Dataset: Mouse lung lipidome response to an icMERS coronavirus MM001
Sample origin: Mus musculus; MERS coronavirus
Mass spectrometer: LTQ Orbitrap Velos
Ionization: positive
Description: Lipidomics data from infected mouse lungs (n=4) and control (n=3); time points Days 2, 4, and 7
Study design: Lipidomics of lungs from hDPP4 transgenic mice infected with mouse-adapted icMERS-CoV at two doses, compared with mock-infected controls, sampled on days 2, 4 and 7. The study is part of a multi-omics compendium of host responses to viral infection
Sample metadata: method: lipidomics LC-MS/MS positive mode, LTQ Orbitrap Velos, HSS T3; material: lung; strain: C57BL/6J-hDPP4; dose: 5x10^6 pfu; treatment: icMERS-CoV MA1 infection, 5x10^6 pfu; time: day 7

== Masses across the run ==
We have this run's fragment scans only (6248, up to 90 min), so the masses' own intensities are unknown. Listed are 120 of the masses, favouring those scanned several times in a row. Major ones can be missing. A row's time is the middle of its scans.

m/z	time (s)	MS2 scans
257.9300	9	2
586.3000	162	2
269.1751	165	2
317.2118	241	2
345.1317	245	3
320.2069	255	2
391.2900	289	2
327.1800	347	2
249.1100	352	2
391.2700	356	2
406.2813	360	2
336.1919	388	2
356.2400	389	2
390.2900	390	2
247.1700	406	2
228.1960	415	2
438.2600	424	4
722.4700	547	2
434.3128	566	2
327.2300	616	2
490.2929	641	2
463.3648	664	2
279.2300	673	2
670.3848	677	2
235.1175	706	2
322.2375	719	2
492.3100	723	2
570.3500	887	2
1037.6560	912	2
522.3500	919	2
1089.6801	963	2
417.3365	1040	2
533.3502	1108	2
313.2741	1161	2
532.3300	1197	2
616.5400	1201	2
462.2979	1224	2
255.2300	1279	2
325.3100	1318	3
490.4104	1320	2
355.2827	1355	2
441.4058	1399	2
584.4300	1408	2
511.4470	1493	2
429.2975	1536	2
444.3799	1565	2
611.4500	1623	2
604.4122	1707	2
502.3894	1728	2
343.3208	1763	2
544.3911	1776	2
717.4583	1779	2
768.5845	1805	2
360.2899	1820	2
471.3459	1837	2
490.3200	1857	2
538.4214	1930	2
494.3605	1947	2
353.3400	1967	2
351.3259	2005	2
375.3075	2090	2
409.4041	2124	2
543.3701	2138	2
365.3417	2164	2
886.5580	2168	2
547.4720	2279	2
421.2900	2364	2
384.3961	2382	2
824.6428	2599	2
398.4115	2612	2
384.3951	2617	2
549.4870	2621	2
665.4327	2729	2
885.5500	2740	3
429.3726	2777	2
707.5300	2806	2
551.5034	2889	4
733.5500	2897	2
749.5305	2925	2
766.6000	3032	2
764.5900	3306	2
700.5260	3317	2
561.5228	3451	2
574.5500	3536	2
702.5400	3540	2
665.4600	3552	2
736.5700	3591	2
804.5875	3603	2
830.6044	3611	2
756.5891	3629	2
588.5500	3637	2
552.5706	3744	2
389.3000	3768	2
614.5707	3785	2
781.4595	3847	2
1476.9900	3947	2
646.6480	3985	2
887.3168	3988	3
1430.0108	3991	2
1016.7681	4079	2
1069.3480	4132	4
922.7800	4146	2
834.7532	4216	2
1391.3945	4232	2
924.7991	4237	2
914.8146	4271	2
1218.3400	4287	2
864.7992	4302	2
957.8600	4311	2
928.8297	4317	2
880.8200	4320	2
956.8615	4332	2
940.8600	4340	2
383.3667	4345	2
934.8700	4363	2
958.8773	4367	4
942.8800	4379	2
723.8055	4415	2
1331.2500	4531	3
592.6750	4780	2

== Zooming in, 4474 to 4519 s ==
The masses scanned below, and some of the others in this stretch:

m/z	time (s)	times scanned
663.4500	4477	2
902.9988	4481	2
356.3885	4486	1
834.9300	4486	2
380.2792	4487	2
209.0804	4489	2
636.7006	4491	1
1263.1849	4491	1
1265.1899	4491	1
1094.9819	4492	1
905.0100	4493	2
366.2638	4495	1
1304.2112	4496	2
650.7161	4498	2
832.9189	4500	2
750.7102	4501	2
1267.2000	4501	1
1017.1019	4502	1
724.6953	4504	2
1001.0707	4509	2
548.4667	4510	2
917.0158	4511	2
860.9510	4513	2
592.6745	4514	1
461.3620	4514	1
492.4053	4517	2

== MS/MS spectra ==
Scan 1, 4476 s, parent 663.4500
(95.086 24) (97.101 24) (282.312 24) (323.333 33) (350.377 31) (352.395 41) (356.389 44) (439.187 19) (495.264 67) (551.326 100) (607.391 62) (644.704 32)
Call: [M+H]+ of C42H63O4P; a weak lead is Tris(2,4-di-tert-butylphenyl)phosphate, CC(C)(C)c1ccc(OP(=O)(Oc2ccc(C(C)(C)C)cc2C(C)(C)C)Oc2ccc(C(C)(C)C)cc2C(C)(C)C)c(C(C)(C)C)c1 or something close to it.
Peaks: 607.391 C38H56O4P+ (C4H8 lost); 551.326 C34H48O4P+; 495.264 C30H40O4P+; 323.333 C22H43O+; 97.101 C7H13+; 95.086 C7H11+
Structure candidates for C42H63O4P [M+H]+, most likely first: 31% Tris(2,4-di-tert-butylphenyl)phosphate, CC(C)(C)c1ccc(OP(=O)(Oc2ccc(C(C)(C)C)cc2C(C)(C)C)Oc2ccc(C(C)(C)C)cc2C(C)(C)C)c(C(C)(C)C)c1; 69% none of these

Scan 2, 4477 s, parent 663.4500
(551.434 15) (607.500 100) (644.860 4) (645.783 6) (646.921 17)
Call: Ion formula C42H64O4P+; adduct and structure open. A better scan would help confirm this.

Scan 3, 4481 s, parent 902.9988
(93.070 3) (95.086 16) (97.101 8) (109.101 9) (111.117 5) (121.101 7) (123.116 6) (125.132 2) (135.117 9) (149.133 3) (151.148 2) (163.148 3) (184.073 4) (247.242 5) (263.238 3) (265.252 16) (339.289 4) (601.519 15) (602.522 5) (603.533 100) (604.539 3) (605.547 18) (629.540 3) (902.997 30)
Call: Low-mass fragments fit 135.117 C10H15+, 123.116 C9H15+, 121.101 C9H13+, 111.117 C8H15+, 109.101 C8H13+, 97.101 C7H13+, 95.086 C7H11+. No formula scored well. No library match.

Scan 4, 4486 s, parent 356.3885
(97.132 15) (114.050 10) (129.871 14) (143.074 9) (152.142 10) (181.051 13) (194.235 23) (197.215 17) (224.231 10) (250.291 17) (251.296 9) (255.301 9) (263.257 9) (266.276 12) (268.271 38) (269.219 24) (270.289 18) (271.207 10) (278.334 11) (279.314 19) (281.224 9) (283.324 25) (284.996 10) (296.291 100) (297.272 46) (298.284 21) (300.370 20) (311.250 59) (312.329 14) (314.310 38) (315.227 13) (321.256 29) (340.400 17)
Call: Best ion formula, uncertain: C23H50NO+. Much of the strong signal is not assigned to this ion.

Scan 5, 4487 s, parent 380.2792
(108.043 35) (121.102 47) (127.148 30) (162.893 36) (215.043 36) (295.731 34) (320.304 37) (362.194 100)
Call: Best ion formula, uncertain: C22H38NO4+.

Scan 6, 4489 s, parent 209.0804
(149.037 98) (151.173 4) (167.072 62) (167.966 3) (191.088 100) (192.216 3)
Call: Best ion formula, uncertain: C11H13O4+. A better scan would help confirm this. Much of the strong signal is not assigned to this ion.

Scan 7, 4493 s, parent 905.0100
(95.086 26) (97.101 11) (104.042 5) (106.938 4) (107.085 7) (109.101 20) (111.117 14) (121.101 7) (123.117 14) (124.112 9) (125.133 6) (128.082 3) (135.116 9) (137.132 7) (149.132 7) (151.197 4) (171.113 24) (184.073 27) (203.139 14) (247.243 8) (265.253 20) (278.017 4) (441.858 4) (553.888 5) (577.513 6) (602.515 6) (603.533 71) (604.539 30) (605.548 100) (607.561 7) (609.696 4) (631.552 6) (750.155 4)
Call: Low-mass fragments fit 149.132 C11H17+, 135.116 C10H15+, 125.133 C9H17+, 124.112 C8H14N+, 123.117 C9H15+, 121.101 C9H13+, 111.117 C8H15+, 109.101 C8H13+, 107.085 C8H11+, 97.101 C7H13+, 95.086 C7H11+. No formula scored well. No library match.

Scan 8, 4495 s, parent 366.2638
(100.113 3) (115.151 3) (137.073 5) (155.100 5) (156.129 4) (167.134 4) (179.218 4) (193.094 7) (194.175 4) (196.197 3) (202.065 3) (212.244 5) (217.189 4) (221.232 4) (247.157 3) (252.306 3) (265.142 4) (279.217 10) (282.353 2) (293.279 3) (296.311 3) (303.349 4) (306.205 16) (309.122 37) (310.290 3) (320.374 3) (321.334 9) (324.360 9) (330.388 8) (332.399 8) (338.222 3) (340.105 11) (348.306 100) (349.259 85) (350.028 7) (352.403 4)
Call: Best ion formula, uncertain: C21H36NO4+.

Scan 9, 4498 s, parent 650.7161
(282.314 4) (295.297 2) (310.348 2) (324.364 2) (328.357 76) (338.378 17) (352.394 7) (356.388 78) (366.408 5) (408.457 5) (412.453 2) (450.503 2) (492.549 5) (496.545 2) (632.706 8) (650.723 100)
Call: Best ion formula, uncertain: C44H92NO+.
Peaks: 650.723 C44H92NO+ (precursor); 632.706 C44H90N+ (H2O lost); 492.549 C34H70N+; 408.457 C28H58N+; 366.408 C25H52N+; 356.388 C23H50NO+; 352.394 C24H50N+; 338.378 C23H48N+; 328.357 C21H46NO+; 282.314 C19H40N+

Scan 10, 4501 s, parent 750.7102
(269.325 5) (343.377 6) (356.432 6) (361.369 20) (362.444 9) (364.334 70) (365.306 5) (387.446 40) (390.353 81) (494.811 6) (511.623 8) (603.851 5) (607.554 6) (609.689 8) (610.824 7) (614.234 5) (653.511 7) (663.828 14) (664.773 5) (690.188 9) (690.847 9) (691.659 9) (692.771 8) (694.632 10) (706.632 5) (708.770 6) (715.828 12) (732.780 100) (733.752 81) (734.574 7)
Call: Best ion formula, uncertain: C51H92NO2+.

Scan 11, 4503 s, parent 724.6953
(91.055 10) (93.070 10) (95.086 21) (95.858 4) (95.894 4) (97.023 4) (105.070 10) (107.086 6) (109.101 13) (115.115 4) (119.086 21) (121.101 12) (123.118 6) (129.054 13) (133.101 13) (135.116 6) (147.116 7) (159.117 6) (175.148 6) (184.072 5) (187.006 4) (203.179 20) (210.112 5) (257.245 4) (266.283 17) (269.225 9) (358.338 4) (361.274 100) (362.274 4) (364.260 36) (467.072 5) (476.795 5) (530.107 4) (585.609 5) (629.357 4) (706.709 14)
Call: Best ion formula, uncertain: C49H90NO2+. A better scan would help confirm this.

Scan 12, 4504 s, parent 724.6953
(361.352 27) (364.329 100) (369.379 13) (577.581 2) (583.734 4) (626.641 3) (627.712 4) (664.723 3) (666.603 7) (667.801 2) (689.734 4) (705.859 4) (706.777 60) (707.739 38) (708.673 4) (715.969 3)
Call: Best ion formula, uncertain: C49H90NO2+. A better scan would help confirm this.

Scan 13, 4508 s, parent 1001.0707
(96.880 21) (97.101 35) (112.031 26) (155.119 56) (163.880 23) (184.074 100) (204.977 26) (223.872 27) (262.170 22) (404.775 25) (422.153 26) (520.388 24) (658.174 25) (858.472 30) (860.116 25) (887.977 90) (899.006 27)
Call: Low-mass fragments fit 155.119 C8H15N2O+, 97.101 C7H13+. No formula scored well. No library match.

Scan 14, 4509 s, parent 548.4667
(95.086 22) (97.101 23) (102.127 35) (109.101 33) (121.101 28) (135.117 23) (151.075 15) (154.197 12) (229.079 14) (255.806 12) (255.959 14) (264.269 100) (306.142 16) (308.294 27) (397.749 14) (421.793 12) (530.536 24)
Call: Best ion formula, uncertain: C34H62NO4+.
Peaks: 308.294 C20H38NO+; 264.269 C18H34N+; 151.075 C9H11O2+; 135.117 C10H15+; 121.101 C9H13+; 109.101 C8H13+; 102.127 C6H16N+; 97.101 C7H13+; 95.086 C7H11+

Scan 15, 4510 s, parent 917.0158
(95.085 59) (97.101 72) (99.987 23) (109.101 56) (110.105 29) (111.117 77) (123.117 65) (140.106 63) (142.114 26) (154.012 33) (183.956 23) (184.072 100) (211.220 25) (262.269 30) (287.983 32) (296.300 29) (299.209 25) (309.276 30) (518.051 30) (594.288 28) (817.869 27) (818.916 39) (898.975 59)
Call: Low-mass fragments fit 123.117 C9H15+, 111.117 C8H15+, 109.101 C8H13+, 97.101 C7H13+, 95.085 C7H11+. No formula scored well. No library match.

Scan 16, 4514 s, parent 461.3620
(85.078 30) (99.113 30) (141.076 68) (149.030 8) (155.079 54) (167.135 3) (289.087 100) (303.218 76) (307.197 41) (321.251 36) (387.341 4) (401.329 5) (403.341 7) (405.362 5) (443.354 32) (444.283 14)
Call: Neutral losses: H2O to 443.354. Low-mass fragments fit 141.076 C5H9N4O+. No formula scored well. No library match.

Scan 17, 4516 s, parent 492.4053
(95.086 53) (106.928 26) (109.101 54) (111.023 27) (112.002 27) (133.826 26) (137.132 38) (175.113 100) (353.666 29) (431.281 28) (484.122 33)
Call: Best ion formula, uncertain: C30H54NO4+. A better scan would help confirm this.
Peaks: 175.113 C12H15O+; 137.132 C10H17+; 112.002 C4H2NO3+; 109.101 C8H13+; 95.086 C7H11+

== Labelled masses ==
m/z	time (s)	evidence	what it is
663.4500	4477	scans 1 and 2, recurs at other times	tentatively Tris(2,4-di-tert-butylphenyl)phosphate or an isomer, C42H63O4P [M+H]+, usually a lab contaminant (perhaps background, or a peak's tail)
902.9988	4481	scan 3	not assigned
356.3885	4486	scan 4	tentatively C23H50NO+ (the spectrum may be mixed)
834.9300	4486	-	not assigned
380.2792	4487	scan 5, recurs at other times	tentatively C22H38NO4+ (perhaps background, or a peak's tail)
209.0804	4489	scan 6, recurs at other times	tentatively C11H13O4+ (the spectrum may be mixed) (perhaps background, or a peak's tail)
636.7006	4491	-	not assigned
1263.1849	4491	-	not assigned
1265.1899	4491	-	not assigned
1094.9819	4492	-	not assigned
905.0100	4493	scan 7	not assigned
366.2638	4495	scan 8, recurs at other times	tentatively C21H36NO4+ (perhaps background, or a peak's tail)
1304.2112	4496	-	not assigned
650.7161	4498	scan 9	tentatively C44H92NO+
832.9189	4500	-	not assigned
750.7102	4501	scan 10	tentatively C51H92NO2+
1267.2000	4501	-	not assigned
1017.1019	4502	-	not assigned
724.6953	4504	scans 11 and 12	tentatively C49H90NO2+
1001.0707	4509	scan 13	not assigned
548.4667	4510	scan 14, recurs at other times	tentatively C34H62NO4+ (perhaps background, or a peak's tail)
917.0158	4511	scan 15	not assigned
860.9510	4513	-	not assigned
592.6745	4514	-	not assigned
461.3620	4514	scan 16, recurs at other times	not assigned (perhaps background, or a peak's tail)
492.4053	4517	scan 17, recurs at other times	tentatively C30H54NO4+ (perhaps background, or a peak's tail)